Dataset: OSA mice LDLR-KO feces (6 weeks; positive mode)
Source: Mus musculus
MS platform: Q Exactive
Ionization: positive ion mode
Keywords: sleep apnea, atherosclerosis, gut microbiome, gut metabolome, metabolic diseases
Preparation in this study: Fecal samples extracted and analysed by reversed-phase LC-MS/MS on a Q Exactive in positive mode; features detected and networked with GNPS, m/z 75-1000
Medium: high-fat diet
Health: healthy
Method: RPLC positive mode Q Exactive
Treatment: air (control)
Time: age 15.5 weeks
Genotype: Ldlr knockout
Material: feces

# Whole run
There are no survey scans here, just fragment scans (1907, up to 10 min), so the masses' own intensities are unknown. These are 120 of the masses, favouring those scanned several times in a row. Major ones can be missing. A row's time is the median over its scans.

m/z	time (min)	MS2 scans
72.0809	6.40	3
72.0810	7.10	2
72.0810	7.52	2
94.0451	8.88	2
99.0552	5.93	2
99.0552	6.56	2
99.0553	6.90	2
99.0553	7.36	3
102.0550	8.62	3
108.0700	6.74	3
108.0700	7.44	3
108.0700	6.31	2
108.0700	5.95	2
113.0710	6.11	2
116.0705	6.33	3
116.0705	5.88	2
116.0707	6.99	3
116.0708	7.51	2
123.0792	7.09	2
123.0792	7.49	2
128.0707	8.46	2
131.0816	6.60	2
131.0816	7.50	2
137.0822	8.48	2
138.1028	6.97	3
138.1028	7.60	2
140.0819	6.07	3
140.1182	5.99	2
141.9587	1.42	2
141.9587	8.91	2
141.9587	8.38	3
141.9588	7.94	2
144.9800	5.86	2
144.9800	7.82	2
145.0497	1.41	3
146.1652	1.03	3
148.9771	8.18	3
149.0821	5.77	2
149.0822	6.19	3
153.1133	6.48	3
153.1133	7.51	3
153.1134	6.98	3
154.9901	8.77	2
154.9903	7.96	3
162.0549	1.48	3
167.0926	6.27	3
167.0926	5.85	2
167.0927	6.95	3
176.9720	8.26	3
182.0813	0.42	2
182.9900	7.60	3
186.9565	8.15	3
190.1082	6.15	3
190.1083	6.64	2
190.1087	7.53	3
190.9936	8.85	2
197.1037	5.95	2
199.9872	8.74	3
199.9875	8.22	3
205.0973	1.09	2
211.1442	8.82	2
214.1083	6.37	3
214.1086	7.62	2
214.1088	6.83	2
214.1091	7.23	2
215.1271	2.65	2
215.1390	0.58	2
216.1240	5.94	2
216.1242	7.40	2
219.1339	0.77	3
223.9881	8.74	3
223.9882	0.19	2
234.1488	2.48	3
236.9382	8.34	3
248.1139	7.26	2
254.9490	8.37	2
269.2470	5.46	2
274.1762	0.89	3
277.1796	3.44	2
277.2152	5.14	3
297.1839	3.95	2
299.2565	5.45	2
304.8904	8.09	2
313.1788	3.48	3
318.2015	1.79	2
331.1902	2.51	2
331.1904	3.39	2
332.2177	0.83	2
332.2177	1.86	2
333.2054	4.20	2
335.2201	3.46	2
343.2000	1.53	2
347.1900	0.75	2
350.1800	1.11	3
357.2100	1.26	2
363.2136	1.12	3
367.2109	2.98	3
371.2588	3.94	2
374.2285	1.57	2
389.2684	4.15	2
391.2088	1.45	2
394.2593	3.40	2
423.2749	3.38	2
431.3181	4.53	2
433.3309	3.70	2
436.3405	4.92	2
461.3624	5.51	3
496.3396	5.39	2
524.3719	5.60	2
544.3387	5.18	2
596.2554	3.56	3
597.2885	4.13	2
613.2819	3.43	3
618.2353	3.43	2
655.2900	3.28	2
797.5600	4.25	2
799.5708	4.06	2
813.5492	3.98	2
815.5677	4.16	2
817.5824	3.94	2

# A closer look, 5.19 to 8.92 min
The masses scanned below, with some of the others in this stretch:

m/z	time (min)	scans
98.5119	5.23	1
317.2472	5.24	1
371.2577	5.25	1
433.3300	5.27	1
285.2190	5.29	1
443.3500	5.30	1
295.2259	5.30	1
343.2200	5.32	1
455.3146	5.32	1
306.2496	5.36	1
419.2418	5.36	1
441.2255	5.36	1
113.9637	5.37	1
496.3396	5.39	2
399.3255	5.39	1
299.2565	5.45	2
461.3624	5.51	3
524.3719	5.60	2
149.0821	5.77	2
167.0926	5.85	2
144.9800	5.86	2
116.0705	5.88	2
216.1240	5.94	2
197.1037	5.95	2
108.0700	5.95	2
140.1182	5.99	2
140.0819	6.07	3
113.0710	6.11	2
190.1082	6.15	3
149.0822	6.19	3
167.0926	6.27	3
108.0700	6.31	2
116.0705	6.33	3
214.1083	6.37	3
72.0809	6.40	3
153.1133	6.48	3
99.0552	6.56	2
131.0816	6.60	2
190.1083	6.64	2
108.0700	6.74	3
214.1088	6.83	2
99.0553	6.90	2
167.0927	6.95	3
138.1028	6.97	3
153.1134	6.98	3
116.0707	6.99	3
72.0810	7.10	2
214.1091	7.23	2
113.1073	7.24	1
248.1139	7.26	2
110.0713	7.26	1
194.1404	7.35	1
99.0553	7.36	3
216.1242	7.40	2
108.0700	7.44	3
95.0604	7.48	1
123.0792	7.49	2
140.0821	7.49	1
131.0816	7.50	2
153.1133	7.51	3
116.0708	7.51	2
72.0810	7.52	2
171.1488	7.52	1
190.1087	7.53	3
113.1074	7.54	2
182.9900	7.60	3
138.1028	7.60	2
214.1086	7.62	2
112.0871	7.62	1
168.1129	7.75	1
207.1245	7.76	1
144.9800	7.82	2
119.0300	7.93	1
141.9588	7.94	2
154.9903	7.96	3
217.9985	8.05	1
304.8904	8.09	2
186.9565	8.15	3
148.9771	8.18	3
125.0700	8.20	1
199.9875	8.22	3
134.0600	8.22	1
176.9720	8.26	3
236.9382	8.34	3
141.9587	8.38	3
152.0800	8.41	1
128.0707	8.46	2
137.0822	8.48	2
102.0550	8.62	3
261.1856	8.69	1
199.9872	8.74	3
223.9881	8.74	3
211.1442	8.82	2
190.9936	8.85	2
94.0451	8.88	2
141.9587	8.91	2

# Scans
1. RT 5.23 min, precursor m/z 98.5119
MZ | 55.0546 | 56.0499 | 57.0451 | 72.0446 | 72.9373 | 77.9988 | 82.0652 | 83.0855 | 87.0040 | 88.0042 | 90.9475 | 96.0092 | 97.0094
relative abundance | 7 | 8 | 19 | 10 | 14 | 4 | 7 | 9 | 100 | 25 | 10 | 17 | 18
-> No confident match or formula.

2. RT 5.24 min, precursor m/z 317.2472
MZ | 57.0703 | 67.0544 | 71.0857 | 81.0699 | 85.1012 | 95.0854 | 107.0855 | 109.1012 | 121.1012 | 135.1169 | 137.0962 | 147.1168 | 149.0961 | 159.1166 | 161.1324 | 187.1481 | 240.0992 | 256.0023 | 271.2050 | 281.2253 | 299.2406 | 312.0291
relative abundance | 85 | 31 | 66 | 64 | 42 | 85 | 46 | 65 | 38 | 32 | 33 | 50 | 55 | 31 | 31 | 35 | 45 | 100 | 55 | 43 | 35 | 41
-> Neutral losses: 2 H2O to 281.2253, C2H6O to 271.2050. Low-mass fragments fit 161.1324 C12H17+, 159.1166 C12H15+, 147.1168 C11H15+, 135.1169 C10H15+, 121.1012 C9H13+, 109.1012 C8H13+, 107.0855 C8H11+, 95.0854 C7H11+, 85.1012 C6H13+, 81.0699 C6H9+, 71.0857 C5H11+, 67.0544 C5H7+, 57.0703 C4H9+.

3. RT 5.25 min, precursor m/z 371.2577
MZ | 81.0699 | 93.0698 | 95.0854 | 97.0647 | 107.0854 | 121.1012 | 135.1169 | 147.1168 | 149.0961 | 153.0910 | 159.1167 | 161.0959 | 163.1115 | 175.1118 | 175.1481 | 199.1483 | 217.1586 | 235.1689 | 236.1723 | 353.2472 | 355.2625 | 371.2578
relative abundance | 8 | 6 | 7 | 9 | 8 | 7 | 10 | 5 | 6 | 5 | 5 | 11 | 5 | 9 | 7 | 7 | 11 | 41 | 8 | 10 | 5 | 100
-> [M+H]+ of C24H34O3, probably 3-oxochola-4,6-dien-24-oate, CC(CCC(=O)O)C1CCC2C3C=CC4=CC(=O)CCC4(C)C3CCC12C. Estimated probability 0.86. Likely class: Steroids and steroid derivatives.
Assigned peaks:
  371.2578 C24H35O3+ precursor
  353.2472 C24H33O2+ (loss of H2O)
  235.1689 C15H23O2+ (loss of C9H12O)
  217.1586 C15H21O+ (loss of C9H14O2)
  199.1483 C15H19+ (loss of C9H16O3)
  175.1481 C13H19+ (loss of C11H16O3)
  175.1118 C12H15O+ (loss of C12H20O2)
  163.1115 C11H15O+
  161.0959 C11H13O+
  159.1167 C12H15+
  153.0910 C9H13O2+
  149.0961 C10H13O+
  147.1168 C11H15+
  135.1169 C10H15+
  121.1012 C9H13+
  107.0854 C8H11+
  97.0647 C6H9O+
  95.0854 C7H11+
  93.0698 C7H9+
  81.0699 C6H9+
Ranked candidates for C24H34O3 [M+H]+:
  3-oxochola-4,6-dien-24-oate, CC(CCC(=O)O)C1CCC2C3C=CC4=CC(=O)CCC4(C)C3CCC12C, p=0.86
  C=CCC1CC2=CC(=O)CCC2(C)C2CCC3(C)C(CC(=O)O)CCC3C12, p=0.03
  not listed, p=0.11

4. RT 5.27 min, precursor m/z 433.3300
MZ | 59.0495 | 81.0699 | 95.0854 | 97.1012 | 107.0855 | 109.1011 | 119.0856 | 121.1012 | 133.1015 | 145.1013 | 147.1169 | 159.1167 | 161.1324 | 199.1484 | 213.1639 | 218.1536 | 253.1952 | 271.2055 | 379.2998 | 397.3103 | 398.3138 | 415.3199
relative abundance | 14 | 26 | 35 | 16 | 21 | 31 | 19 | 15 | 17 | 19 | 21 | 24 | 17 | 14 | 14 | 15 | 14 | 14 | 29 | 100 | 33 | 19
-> The ion is C27H45O4+. Estimated probability 1.00. Likely class: Steroids and steroid derivatives.
Assigned peaks:
  415.3199 C27H43O3+ (loss of H2O)
  397.3103 C27H41O2+ (loss of 2 H2O)
  379.2998 C27H39O+ (loss of 3 H2O)
  271.2055 C19H27O+ (loss of C8H18O3)
  213.1639 C16H21+
  199.1484 C15H19+
  161.1324 C12H17+
  159.1167 C12H15+
  147.1169 C11H15+
  145.1013 C11H13+
  133.1015 C10H13+
  121.1012 C9H13+
  119.0856 C9H11+
  109.1011 C8H13+
  107.0855 C8H11+
  97.1012 C7H13+
  95.0854 C7H11+
  81.0699 C6H9+
  59.0495 C3H7O+
Ranked candidates:
  3beta,4beta-dihydroxycholest-5-en-26-oate, CC(CCCC(C)C1CCC2C3CC=C4C(O)C(O)CCC4(C)C3CCC12C)C(=O)O as [M+H]+, p=0.05
  trihydroxycholestanoic acid, CC(CCCC(C)C1CCC2C3C(O)CC4CC(O)CCC4(C)C3CC(O)C12C)C(=O)O as [M+H-H2O]+, p=0.04
  CC(CCCC(C)C1CC(O)C2C3C(O)CC4CC(O)CCC4(C)C3CCC12C)C(=O)O as [M+H-H2O]+, p=0.03
  CC(CCCC(C)C1C(O)CC2C3C(O)CC4CC(O)CCC4(C)C3CCC21C)C(=O)O as [M+H-H2O]+, p=0.03
  not listed, p=0.85

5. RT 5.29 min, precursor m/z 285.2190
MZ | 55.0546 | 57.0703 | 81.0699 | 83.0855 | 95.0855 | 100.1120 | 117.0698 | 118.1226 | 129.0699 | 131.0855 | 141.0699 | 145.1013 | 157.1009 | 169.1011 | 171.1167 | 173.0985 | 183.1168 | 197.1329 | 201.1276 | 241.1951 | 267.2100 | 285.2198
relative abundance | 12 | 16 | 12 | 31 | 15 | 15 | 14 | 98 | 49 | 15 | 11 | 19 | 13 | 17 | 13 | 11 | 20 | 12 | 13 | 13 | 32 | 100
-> The ion is C20H29O+. This scan alone may not settle the call. Estimated probability 0.91.
Assigned peaks:
  285.2198 C20H29O+ precursor
  267.2100 C20H27+ (loss of H2O)
  241.1951 C18H25+ (loss of C2H4O)
  201.1276 C14H17O+ (loss of C6H12)
  197.1329 C15H17+ (loss of C5H12O)
  183.1168 C14H15+ (loss of C6H14O)
  171.1167 C13H15+ (loss of C7H14O)
  169.1011 C13H13+ (loss of C7H16O)
  157.1009 C12H13+ (loss of C8H16O)
  145.1013 C11H13+ (loss of C9H16O)
  141.0699 C11H9+ (loss of C9H20O)
  131.0855 C10H11+ (loss of C10H18O)
  129.0699 C10H9+ (loss of C10H20O)
  117.0698 C9H9+ (loss of C11H20O)
  95.0855 C7H11+ (loss of C13H18O)
  83.0855 C6H11+
  81.0699 C6H9+
  57.0703 C4H9+
  55.0546 C4H7+

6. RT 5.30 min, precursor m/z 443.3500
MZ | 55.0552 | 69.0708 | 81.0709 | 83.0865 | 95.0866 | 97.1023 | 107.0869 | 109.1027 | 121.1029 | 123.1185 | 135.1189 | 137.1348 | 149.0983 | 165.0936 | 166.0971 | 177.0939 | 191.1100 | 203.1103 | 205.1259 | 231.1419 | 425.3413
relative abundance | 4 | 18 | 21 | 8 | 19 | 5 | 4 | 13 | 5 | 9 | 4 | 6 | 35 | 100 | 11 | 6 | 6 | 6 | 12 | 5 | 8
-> The ion is C29H47O3+. This scan alone may not settle the call. Some main peaks are unassigned, so the spectrum may be mixed.

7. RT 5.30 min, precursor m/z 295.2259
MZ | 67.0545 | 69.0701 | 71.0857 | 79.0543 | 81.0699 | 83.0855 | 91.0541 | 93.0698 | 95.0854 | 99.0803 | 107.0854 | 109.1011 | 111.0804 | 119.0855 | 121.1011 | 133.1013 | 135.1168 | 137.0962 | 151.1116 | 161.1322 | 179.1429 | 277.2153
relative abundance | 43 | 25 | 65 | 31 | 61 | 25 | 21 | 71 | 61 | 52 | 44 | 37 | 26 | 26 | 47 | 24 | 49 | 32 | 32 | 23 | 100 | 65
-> C18H31O3+; most likely C18H30O3 as [M+H]+. No structure assigned. Estimated probability 0.96. Likely class: Fatty Acyls.
Assigned peaks:
  277.2153 C18H29O2+ (loss of H2O)
  179.1429 C12H19O+ (loss of C6H12O2)
  161.1322 C12H17+ (loss of C6H14O3)
  151.1116 C10H15O+ (loss of C8H16O2)
  137.0962 C9H13O+ (loss of C9H18O2)
  135.1168 C10H15+ (loss of C8H16O3)
  133.1013 C10H13+ (loss of C8H18O3)
  121.1011 C9H13+ (loss of C9H18O3)
  119.0855 C9H11+ (loss of C9H20O3)
  111.0804 C7H11O+ (loss of C11H20O2)
  109.1011 C8H13+ (loss of C10H18O3)
  107.0854 C8H11+ (loss of C10H20O3)
  99.0803 C6H11O+ (loss of C12H20O2)
  95.0854 C7H11+
  93.0698 C7H9+
  91.0541 C7H7+
  83.0855 C6H11+
  81.0699 C6H9+
  79.0543 C6H7+
  71.0857 C5H11+
  69.0701 C5H9+
  67.0545 C5H7+

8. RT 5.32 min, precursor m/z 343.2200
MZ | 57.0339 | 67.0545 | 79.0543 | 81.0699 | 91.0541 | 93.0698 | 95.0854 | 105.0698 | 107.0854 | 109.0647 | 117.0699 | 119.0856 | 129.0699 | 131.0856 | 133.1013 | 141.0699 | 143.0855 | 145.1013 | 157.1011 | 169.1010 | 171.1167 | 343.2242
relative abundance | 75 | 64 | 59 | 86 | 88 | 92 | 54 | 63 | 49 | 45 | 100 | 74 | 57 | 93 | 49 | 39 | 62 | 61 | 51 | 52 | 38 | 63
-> Low-mass fragments fit 171.1167 C13H15+, 169.1010 C13H13+, 157.1011 C12H13+, 145.1013 C11H13+, 143.0855 C11H11+, 141.0699 C11H9+, 133.1013 C10H13+, 131.0856 C10H11+, 129.0699 C10H9+, 119.0856 C9H11+, 117.0699 C9H9+, 107.0854 C8H11+, 105.0698 C8H9+, 95.0854 C7H11+, 93.0698 C7H9+, 91.0541 C7H7+, 81.0699 C6H9+, 79.0543 C6H7+, 67.0545 C5H7+, 57.0339 C3H5O+. Often a marker: 91.0541 (benzyl or tropylium); isomers are possible.

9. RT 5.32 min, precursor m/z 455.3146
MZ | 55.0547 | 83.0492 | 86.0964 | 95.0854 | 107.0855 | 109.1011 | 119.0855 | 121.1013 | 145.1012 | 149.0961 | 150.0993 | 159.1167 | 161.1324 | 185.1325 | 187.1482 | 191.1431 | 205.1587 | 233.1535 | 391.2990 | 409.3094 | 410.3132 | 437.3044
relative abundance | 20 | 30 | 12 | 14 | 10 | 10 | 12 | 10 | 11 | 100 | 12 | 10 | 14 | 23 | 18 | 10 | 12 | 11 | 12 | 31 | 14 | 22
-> Neutral losses: H2O to 437.3044, CH2O2 to 409.3094, CH2O2 + H2O to 391.2990. Low-mass fragments fit 161.1324 C12H17+, 159.1167 C12H15+, 145.1012 C11H13+, 121.1013 C9H13+, 119.0855 C9H11+, 109.1011 C8H13+, 107.0855 C8H11+, 95.0854 C7H11+, 86.0964 C5H12N+, 55.0547 C4H7+.

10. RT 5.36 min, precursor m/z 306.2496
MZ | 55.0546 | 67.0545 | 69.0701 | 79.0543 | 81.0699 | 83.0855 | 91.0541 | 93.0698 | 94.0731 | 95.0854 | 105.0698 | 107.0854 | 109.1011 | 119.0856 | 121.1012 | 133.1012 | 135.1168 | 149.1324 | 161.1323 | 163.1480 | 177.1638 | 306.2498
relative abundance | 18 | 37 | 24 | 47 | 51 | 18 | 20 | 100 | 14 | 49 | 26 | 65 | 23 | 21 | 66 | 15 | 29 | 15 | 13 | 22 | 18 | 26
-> Low-mass fragments fit 109.1011 C8H13+, 105.0698 C8H9+, 95.0854 C7H11+, 93.0698 C7H9+, 91.0541 C7H7+, 83.0855 C6H11+, 81.0699 C6H9+, 79.0543 C6H7+, 69.0701 C5H9+, 67.0545 C5H7+, 55.0546 C4H7+. Often a marker: 91.0541 (benzyl or tropylium); isomers are possible.

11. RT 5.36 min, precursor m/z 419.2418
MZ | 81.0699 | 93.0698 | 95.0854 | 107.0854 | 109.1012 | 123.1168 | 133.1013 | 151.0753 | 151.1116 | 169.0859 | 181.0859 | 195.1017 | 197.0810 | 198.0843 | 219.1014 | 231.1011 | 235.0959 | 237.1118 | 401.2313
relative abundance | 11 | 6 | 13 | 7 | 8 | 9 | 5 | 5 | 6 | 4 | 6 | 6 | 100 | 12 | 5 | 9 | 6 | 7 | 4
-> C24H35O6+; most likely C24H34O6 as [M+H]+. No structure assigned. Estimated probability 0.84. Likely class: Prenol lipids.
Assigned peaks:
  401.2313 C24H33O5+ (loss of H2O)
  237.1118 C13H17O4+ (loss of C11H18O2)
  235.0959 C13H15O4+ (loss of C11H20O2)
  231.1011 C14H15O3+ (loss of C10H20O3)
  219.1014 C13H15O3+
  197.0810 C10H13O4+
  195.1017 C11H15O3+
  181.0859 C10H13O3+
  169.0859 C9H13O3+
  151.1116 C10H15O+
  151.0753 C9H11O2+
  133.1013 C10H13+
  123.1168 C9H15+
  109.1012 C8H13+
  107.0854 C8H11+
  95.0854 C7H11+
  93.0698 C7H9+
  81.0699 C6H9+
Ranked candidates for C24H34O6 [M+H]+:
  COC1=C(OC)C(=O)C(CC=C(C)CCC=C(C)CCCC(C)C(=O)O)=C(C)C1=O (in silico), p=0.11
  not listed, p=0.89

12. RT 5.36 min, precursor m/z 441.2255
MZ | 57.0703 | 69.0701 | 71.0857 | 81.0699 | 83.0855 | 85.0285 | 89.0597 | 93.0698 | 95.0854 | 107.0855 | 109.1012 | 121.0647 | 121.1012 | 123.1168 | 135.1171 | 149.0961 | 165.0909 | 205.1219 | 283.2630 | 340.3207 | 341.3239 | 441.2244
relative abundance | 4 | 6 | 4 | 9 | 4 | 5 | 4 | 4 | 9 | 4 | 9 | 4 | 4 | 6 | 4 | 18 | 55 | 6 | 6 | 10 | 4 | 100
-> Elutes with scan 11, and together they fit one molecule, C24H34O6, as [M+H]+ there and [M+Na]+ here. The ion is then C24H34NaO6+.
Assigned peaks:
  441.2244 C24H34NaO6+ precursor
  205.1219 C13H17O2+
  165.0909 C10H13O2+
  149.0961 C10H13O+
  135.1171 C10H15+
  123.1168 C9H15+
  121.1012 C9H13+
  121.0647 C8H9O+
  109.1012 C8H13+
  107.0855 C8H11+
  95.0854 C7H11+
  93.0698 C7H9+
  85.0285 C4H5O2+
  83.0855 C6H11+
  81.0699 C6H9+
  71.0857 C5H11+
  69.0701 C5H9+
  57.0703 C4H9+

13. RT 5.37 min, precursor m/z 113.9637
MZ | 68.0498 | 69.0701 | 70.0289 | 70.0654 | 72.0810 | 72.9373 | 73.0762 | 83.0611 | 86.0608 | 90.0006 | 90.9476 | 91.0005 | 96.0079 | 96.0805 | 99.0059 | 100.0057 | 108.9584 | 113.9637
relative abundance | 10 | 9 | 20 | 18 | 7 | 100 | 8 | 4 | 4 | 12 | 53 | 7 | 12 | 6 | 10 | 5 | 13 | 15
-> Reads as iron adduct ion (FeC2H4NO+). Estimated probability 0.97.

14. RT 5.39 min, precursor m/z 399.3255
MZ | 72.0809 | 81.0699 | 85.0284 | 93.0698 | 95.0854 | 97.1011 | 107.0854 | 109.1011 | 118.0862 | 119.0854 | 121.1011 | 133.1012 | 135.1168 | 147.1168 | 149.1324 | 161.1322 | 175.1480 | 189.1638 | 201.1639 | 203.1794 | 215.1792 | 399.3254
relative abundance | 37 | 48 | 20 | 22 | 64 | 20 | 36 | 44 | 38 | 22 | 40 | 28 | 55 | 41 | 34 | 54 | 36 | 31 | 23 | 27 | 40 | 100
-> C27H43O2+; most likely C27H46O4 as [M+H-2H2O]+. No structure assigned. Estimated probability 0.74. Likely class: Steroids and steroid derivatives.
Assigned peaks:
  399.3254 C27H43O2+ precursor
  215.1792 C16H23+ (loss of C11H20O2)
  203.1794 C15H23+ (loss of C12H20O2)
  201.1639 C15H21+ (loss of C12H22O2)
  189.1638 C14H21+
  175.1480 C13H19+
  161.1322 C12H17+
  149.1324 C11H17+
  147.1168 C11H15+
  135.1168 C10H15+
  133.1012 C10H13+
  121.1011 C9H13+
  119.0854 C9H11+
  109.1011 C8H13+
  107.0854 C8H11+
  97.1011 C7H13+
  95.0854 C7H11+
  93.0698 C7H9+
  85.0284 C4H5O2+
  81.0699 C6H9+
Ranked candidates:
  3beta,7beta-Dihydroxy-5beta-cholestan-26-oic acid, CC(CCCC(C)C1CCC2C3C(O)CC4CC(O)CCC4(C)C3CCC12C)C(=O)O as [M+H-2H2O]+, p=0.21
  3-hydroxy-5-cholestenoic acid, CC(CCCC(C)C1CCC2C3CC=C4CC(O)CCC4(C)C3CCC12C)C(=O)O as [M+H-H2O]+, p=0.20
  not listed, p=0.59

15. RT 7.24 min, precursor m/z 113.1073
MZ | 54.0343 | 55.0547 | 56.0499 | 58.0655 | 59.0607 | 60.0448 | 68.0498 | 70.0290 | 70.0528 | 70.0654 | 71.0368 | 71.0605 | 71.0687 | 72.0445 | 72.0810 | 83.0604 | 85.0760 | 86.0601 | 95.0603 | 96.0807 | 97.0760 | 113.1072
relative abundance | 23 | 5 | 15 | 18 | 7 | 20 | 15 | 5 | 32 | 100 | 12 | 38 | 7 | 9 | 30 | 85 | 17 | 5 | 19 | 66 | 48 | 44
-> C6H13N2+; most likely C6H12N2 as [M+H]+. No structure assigned. Estimated probability 0.93.
Assigned peaks:
  113.1072 C6H13N2+ precursor
  97.0760 C5H9N2+ (loss of CH4)
  96.0807 C6H10N+ (loss of NH3)
  85.0760 C4H9N2+ (loss of C2H4)
  83.0604 C4H7N2+ (loss of C2H6)
  72.0810 C4H10N+ (loss of C2H3N)
  71.0605 C3H7N2+ (loss of C3H6)
  70.0654 C4H8N+ (loss of C2H5N)
  68.0498 C4H6N+ (loss of C2H7N)
  59.0607 C2H7N2+ (loss of C4H6)
  58.0655 C3H8N+ (loss of C3H5N)
  56.0499 C3H6N+ (loss of C3H7N)
  55.0547 C4H7+ (loss of C2H6N2)
  54.0343 C3H4N+ (loss of C3H9N)

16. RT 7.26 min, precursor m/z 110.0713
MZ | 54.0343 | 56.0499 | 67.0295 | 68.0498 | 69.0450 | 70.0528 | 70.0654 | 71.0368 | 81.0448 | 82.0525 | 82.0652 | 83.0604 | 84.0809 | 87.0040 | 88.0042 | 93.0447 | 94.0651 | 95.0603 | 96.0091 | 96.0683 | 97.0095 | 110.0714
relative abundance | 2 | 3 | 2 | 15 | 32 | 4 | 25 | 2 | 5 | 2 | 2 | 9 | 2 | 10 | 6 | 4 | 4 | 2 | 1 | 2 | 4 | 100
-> The ion is C5H8N3+. Estimated probability 1.00.
Assigned peaks:
  110.0714 C5H8N3+ precursor
  93.0447 C5H5N2+ (loss of NH3)
  83.0604 C4H7N2+ (loss of HCN)
  81.0448 C4H5N2+ (loss of CH3N)
  70.0654 C4H8N+ (loss of CN2)
  69.0450 C3H5N2+ (loss of C2H3N)
  68.0498 C4H6N+ (loss of CH2N2)
  67.0295 C3H3N2+ (loss of C2H5N)
  56.0499 C3H6N+ (loss of C2H2N2)
  54.0343 C3H4N+ (loss of C2H4N2)

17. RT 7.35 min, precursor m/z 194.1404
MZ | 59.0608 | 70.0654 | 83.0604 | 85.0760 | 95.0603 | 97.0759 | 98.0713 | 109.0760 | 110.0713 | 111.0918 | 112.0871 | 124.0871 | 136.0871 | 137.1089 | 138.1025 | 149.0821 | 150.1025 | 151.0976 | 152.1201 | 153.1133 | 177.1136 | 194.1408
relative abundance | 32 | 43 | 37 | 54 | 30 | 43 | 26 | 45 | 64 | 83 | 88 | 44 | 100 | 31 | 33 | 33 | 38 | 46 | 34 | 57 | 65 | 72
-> The ion is C9H16N5+. Estimated probability 0.99.
Assigned peaks:
  194.1408 C9H16N5+ precursor
  153.1133 C7H13N4+ (loss of C2H3N)
  151.0976 C7H11N4+ (loss of C2H5N)
  150.1025 C8H12N3+ (loss of CH4N2)
  149.0821 C7H9N4+ (loss of C2H7N)
  138.1025 C7H12N3+ (loss of C2H4N2)
  136.0871 C7H10N3+ (loss of C2H6N2)
  124.0871 C6H10N3+ (loss of C3H6N2)
  112.0871 C5H10N3+ (loss of C4H6N2)
  111.0918 C6H11N2+ (loss of C3H5N3)
  110.0713 C5H8N3+ (loss of C4H8N2)
  109.0760 C6H9N2+ (loss of C3H7N3)
  98.0713 C4H8N3+ (loss of C5H8N2)
  97.0759 C5H9N2+ (loss of C4H7N3)
  95.0603 C5H7N2+ (loss of C4H9N3)
  85.0760 C4H9N2+ (loss of C5H7N3)
  83.0604 C4H7N2+ (loss of C5H9N3)
  70.0654 C4H8N+ (loss of C5H8N4)
  59.0608 C2H7N2+ (loss of C7H9N3)

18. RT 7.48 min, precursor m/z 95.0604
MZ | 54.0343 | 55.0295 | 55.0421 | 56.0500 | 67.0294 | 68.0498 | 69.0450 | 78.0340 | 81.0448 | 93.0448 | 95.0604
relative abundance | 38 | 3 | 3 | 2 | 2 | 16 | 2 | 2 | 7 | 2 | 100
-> The ion is C5H7N2+. Estimated probability 0.92.
Assigned peaks:
  95.0604 C5H7N2+ precursor
  81.0448 C4H5N2+ (loss of CH2)
  78.0340 C5H4N+ (loss of NH3)
  69.0450 C3H5N2+ (loss of C2H2)
  68.0498 C4H6N+ (loss of HCN)
  67.0294 C3H3N2+ (loss of C2H4)
  56.0500 C3H6N+ (loss of C2HN)
  55.0295 C2H3N2+ (loss of C3H4)
  54.0343 C3H4N+ (loss of C2H3N)

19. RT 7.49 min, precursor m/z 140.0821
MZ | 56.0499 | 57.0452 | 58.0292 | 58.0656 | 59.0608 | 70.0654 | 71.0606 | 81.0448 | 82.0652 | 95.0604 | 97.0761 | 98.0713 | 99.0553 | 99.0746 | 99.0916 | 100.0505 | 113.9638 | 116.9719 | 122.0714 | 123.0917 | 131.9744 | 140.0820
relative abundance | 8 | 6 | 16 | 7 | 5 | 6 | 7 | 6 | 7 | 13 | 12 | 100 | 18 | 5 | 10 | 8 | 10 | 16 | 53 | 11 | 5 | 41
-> C6H10N3O+; most likely C6H9N3O as [M+H]+. No structure assigned. Estimated probability 0.85.
Assigned peaks:
  140.0820 C6H10N3O+ precursor
  122.0714 C6H8N3+ (loss of H2O)
  100.0505 C3H6N3O+ (loss of C3H4)
  99.0553 C4H7N2O+ (loss of C2H3N)
  98.0713 C4H8N3+ (loss of C2H2O)
  97.0761 C5H9N2+ (loss of HNCO)
  95.0604 C5H7N2+ (loss of CH3NO)
  82.0652 C5H8N+ (loss of CH2N2O)
  81.0448 C4H5N2+ (loss of C2H5NO)
  71.0606 C3H7N2+ (loss of C3H3NO)
  70.0654 C4H8N+ (loss of C2H2N2O)
  59.0608 C2H7N2+ (loss of C4H3NO)
  58.0656 C3H8N+ (loss of C3H2N2O)
  58.0292 C2H4NO+ (loss of C4H6N2)
  57.0452 C2H5N2+ (loss of C4H5NO)
  56.0499 C3H6N+ (loss of C3H4N2O)

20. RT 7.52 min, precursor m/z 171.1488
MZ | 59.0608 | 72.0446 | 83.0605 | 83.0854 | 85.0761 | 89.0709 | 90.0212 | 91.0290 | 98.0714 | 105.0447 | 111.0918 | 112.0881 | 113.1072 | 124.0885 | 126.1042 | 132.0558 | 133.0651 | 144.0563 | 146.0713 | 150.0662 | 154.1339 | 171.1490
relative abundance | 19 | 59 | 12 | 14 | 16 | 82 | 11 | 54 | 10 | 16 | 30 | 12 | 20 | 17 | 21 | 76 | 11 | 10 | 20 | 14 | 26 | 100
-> C9H19N2O+; most likely C9H18N2O as [M+H]+. No structure assigned. Estimated probability 0.97.
Assigned peaks:
  171.1490 C9H19N2O+ precursor
  113.1072 C6H13N2+ (loss of C3H6O)
  111.0918 C6H11N2+ (loss of C3H8O)
  89.0709 C3H9N2O+ (loss of C6H10)
  85.0761 C4H9N2+ (loss of C5H10O)
  83.0854 C6H11+ (loss of C3H8N2O)
  83.0605 C4H7N2+ (loss of C5H12O)
  72.0446 C3H6NO+ (loss of C6H13N)
  59.0608 C2H7N2+ (loss of C7H12O)
Ranked candidates for C9H18N2O [M+H]+:
  3-Cyclohexyl-1,1-dimethylurea, CN(C)C(=O)NC1CCCCC1, p=0.14
  not listed, p=0.86

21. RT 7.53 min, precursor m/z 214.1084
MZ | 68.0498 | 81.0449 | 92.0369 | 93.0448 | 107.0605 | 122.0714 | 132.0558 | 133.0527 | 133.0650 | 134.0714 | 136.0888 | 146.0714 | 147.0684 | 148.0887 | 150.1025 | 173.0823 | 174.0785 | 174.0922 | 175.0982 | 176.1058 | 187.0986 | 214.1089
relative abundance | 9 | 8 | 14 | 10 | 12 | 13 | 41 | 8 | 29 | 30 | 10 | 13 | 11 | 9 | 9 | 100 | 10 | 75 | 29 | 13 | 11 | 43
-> The ion is C11H12N5+. Estimated probability 0.96.
Assigned peaks:
  214.1089 C11H12N5+ precursor
  187.0986 C10H11N4+ (loss of HCN)
  174.0785 C8H8N5+ (loss of C3H4)
  173.0823 C9H9N4+ (loss of C2H3N)
  146.0714 C8H8N3+ (loss of C3H4N2)
  134.0714 C7H8N3+ (loss of C4H4N2)
  132.0558 C7H6N3+ (loss of C4H6N2)
  122.0714 C6H8N3+ (loss of C5H4N2)
  107.0605 C6H7N2+ (loss of C5H5N3)
  93.0448 C5H5N2+ (loss of C6H7N3)
  92.0369 C5H4N2+•
  81.0449 C4H5N2+ (loss of C7H7N3)
  68.0498 C4H6N+ (loss of C7H6N4)

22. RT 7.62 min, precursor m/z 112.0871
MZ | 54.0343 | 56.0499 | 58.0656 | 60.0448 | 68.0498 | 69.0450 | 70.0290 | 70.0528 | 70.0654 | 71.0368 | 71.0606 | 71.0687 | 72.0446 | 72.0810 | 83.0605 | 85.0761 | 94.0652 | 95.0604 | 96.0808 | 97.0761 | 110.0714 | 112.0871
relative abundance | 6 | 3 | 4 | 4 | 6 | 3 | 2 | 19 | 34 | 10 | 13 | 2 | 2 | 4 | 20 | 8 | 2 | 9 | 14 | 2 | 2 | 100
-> The ion is C5H10N3+. Estimated probability 1.00.
Assigned peaks:
  112.0871 C5H10N3+ precursor
  95.0604 C5H7N2+ (loss of NH3)
  85.0761 C4H9N2+ (loss of HCN)
  83.0605 C4H7N2+ (loss of CH3N)
  72.0810 C4H10N+ (loss of CN2)
  71.0606 C3H7N2+ (loss of C2H3N)
  70.0654 C4H8N+ (loss of CH2N2)
  69.0450 C3H5N2+ (loss of C2H5N)
  68.0498 C4H6N+ (loss of CH4N2)
  58.0656 C3H8N+ (loss of C2H2N2)
  56.0499 C3H6N+ (loss of C2H4N2)
  54.0343 C3H4N+ (loss of C2H6N2)

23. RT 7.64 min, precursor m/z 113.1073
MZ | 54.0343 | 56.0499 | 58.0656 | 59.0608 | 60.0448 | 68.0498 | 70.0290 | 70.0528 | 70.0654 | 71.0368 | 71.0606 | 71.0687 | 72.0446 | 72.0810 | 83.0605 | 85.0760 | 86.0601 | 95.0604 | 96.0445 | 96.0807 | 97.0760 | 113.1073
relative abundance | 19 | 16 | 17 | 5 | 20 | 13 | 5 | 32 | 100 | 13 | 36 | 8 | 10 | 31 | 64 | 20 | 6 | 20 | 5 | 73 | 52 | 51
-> The ion is C6H13N2+. Estimated probability 1.00.
Assigned peaks:
  113.1073 C6H13N2+ precursor
  97.0760 C5H9N2+ (loss of CH4)
  96.0807 C6H10N+ (loss of NH3)
  85.0760 C4H9N2+ (loss of C2H4)
  83.0605 C4H7N2+ (loss of C2H6)
  72.0810 C4H10N+ (loss of C2H3N)
  71.0606 C3H7N2+ (loss of C3H6)
  70.0654 C4H8N+ (loss of C2H5N)
  68.0498 C4H6N+ (loss of C2H7N)
  59.0608 C2H7N2+ (loss of C4H6)
  58.0656 C3H8N+ (loss of C3H5N)
  56.0499 C3H6N+ (loss of C3H7N)
  54.0343 C3H4N+ (loss of C3H9N)

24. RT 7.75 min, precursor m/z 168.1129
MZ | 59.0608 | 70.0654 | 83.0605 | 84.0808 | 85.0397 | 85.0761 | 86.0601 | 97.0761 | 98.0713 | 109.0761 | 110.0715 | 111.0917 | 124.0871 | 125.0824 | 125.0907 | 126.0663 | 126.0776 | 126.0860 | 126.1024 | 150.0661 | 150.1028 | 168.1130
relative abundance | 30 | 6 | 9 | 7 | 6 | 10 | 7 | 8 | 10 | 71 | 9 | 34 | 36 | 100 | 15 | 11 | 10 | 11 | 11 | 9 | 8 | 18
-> The ion is C8H14N3O+. Estimated probability 0.99.
Assigned peaks:
  168.1130 C8H14N3O+ precursor
  150.1028 C8H12N3+ (loss of H2O)
  126.1024 C6H12N3+ (loss of C2H2O)
  126.0663 C5H8N3O+ (loss of C3H6)
  124.0871 C6H10N3+ (loss of C2H4O)
  111.0917 C6H11N2+ (loss of C2H3NO)
  110.0715 C5H8N3+ (loss of C3H6O)
  109.0761 C6H9N2+ (loss of C2H5NO)
  98.0713 C4H8N3+ (loss of C4H6O)
  97.0761 C5H9N2+ (loss of C3H5NO)
  86.0601 C4H8NO+ (loss of C4H6N2)
  85.0761 C4H9N2+ (loss of C4H5NO)
  85.0397 C3H5N2O+ (loss of C5H9N)
  84.0808 C5H10N+ (loss of C3H4N2O)
  83.0605 C4H7N2+ (loss of C4H7NO)
  70.0654 C4H8N+ (loss of C4H6N2O)
  59.0608 C2H7N2+ (loss of C6H7NO)

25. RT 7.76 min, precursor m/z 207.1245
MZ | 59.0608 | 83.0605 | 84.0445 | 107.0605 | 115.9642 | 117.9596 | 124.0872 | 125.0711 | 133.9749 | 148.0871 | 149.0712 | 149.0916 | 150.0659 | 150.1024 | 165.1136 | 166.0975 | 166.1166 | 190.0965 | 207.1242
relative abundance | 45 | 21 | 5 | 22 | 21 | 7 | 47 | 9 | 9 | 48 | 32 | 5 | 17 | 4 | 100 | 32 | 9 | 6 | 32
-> The ion is C10H15N4O+. Estimated probability 1.00.
Assigned peaks:
  207.1242 C10H15N4O+ precursor
  190.0965 C10H12N3O+ (loss of NH3)
  166.0975 C8H12N3O+ (loss of C2H3N)
  165.1136 C8H13N4+ (loss of C2H2O)
  150.1024 C8H12N3+ (loss of C2H3NO)
  150.0659 C7H8N3O+ (loss of C3H7N)
  149.0712 C8H9N2O+ (loss of C2H6N2)
  148.0871 C8H10N3+ (loss of C2H5NO)
  125.0711 C6H9N2O+ (loss of C4H6N2)
  124.0872 C6H10N3+ (loss of C4H5NO)
  107.0605 C6H7N2+ (loss of C4H8N2O)
  84.0445 C4H6NO+ (loss of C6H9N3)
  83.0605 C4H7N2+ (loss of C6H8N2O)
  59.0608 C2H7N2+ (loss of C8H8N2O)

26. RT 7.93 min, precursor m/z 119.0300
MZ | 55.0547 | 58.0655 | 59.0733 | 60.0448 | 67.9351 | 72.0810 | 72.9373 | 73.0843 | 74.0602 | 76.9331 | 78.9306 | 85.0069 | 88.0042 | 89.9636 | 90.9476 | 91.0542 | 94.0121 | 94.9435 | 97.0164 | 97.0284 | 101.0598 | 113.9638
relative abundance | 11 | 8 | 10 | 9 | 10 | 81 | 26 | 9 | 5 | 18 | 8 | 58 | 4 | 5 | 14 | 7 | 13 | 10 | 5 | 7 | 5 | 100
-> Unknown.

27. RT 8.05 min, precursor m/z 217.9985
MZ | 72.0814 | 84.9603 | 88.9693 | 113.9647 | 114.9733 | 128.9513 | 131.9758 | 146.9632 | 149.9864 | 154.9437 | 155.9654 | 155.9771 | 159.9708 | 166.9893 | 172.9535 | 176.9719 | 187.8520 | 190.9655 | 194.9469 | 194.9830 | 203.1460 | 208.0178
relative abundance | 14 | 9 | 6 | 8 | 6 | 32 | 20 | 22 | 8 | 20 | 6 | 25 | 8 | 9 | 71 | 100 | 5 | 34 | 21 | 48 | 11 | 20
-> Likely inorganic or metal-containing ion. Estimated probability 0.80.

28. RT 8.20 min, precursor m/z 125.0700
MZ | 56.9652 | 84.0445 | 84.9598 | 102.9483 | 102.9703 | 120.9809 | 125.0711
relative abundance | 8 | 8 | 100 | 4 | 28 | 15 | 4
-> Tentative composition C6H9N2O+. Some main peaks are unassigned, so the spectrum may be mixed.

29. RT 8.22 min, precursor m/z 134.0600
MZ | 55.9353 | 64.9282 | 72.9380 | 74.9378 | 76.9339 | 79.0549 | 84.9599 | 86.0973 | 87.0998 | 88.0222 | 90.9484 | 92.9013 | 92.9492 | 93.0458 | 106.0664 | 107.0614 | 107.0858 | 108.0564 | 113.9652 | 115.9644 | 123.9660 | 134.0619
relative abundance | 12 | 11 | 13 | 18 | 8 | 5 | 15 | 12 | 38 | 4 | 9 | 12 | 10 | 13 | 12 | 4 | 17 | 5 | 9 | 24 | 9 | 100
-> Neutral losses: CO to 106.0664. Low-mass fragments fit 79.0549 C6H7+.

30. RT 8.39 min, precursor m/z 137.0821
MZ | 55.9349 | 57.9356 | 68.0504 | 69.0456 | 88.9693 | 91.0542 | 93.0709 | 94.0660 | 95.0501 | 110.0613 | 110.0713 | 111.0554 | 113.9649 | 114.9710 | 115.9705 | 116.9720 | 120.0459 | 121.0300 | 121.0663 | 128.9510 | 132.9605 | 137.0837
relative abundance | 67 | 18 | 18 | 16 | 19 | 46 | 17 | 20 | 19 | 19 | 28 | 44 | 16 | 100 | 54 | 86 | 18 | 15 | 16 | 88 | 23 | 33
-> Tentative composition C6H9N4+. The call may need more than this one scan. Some main peaks are unassigned, so the spectrum may be mixed.

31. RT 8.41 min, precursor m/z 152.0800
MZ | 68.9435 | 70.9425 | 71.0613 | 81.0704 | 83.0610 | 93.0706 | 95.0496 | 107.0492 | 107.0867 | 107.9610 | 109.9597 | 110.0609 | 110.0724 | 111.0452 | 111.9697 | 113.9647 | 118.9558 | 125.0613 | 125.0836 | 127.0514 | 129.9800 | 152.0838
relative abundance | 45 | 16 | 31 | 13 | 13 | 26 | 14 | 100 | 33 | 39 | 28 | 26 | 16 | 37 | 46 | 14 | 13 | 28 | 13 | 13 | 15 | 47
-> Low-mass fragments fit 83.0610 C4H7N2+, 71.0613 C3H7N2+.

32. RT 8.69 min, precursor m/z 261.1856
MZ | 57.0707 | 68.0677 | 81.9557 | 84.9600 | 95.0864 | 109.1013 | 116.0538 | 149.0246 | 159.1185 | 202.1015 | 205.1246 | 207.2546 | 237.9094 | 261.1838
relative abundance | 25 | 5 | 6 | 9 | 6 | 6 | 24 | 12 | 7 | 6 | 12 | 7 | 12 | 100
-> Tentative composition C17H25O2+. This scan alone may not settle the call.

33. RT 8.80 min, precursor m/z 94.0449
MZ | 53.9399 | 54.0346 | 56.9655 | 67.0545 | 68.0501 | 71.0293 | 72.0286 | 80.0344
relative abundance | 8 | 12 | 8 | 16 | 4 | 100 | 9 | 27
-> Unknown.

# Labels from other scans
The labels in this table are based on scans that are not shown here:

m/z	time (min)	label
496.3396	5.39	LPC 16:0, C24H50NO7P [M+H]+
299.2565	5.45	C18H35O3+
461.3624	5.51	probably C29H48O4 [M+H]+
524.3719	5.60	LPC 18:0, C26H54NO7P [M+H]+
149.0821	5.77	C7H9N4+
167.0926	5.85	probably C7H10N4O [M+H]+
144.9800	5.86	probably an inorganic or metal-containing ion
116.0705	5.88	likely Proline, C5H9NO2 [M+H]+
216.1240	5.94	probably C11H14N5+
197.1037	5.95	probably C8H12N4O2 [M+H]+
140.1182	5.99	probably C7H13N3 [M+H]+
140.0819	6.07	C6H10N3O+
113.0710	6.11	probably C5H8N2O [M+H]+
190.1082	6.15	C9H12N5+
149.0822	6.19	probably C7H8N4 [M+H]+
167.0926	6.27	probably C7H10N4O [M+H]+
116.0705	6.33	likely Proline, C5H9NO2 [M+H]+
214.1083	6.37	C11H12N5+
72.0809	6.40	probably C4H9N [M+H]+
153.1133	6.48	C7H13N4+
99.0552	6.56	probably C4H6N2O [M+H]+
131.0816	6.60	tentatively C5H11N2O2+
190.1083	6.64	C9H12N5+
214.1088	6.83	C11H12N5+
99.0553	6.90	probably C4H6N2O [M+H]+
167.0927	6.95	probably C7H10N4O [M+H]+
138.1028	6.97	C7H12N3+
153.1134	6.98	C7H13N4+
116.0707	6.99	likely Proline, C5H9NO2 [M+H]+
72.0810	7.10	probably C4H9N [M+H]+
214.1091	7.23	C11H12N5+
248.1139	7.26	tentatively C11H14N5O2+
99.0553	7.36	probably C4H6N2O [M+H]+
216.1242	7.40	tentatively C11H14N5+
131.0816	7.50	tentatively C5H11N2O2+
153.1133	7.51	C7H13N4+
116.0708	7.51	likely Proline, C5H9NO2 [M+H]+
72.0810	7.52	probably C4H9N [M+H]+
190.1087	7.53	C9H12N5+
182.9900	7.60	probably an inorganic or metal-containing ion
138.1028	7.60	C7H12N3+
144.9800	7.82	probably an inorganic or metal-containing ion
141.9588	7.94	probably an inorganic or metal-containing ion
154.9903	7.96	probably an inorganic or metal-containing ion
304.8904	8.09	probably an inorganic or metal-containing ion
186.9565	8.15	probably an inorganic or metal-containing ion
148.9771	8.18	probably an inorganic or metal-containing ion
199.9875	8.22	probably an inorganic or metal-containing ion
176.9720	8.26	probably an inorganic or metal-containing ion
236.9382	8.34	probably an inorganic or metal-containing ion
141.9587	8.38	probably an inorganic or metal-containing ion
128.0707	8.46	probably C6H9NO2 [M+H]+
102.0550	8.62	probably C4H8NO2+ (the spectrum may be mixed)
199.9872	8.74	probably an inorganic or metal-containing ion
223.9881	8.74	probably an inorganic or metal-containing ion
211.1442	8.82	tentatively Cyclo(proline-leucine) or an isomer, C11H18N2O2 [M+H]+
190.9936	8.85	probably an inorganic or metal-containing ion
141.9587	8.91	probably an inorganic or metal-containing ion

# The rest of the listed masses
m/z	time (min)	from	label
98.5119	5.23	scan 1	unknown
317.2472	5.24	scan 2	unknown
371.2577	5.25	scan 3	likely 3-oxochola-4,6-dien-24-oate, C24H34O3 [M+H]+
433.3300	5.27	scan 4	C27H45O4+
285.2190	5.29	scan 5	probably C20H29O+
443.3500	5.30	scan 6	probably C29H47O3+ (the spectrum may be mixed)
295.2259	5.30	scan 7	probably C18H30O3 [M+H]+
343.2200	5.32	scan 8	unknown
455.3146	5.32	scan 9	unknown
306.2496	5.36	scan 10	unknown
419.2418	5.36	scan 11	probably C24H34O6 [M+H]+
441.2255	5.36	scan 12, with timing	probably [M+Na]+ of the molecule that gives 419.2418 (C24H34O6)
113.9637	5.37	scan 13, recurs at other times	probably an iron adduct ion (perhaps background, or a peak's tail)
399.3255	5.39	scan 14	probably C27H46O4 [M+H-2H2O]+
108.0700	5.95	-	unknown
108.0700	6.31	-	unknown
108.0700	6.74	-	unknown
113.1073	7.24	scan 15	probably C6H12N2 [M+H]+
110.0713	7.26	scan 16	C5H8N3+
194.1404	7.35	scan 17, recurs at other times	C9H16N5+ (perhaps background, or a peak's tail)
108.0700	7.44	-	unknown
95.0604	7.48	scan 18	C5H7N2+
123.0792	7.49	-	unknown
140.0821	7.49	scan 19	probably C6H9N3O [M+H]+
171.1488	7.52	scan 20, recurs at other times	probably C9H18N2O [M+H]+ (perhaps background, or a peak's tail)
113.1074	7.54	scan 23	C6H13N2+
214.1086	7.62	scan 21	C11H12N5+
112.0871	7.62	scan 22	C5H10N3+
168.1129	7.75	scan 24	C8H14N3O+
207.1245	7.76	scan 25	C10H15N4O+
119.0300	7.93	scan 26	unknown
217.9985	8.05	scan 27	probably an inorganic or metal-containing ion
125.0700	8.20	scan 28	tentatively C6H9N2O+ (the spectrum may be mixed)
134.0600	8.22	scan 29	unknown
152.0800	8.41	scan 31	unknown
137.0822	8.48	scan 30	tentatively C6H9N4+ (the spectrum may be mixed)
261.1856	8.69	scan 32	tentatively C17H25O2+
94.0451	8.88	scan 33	unknown

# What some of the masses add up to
- At 5.36 min, 2 masses probably come from one molecule, C24H34O6: 419.2418 [M+H]+ and 441.2255 [M+Na]+.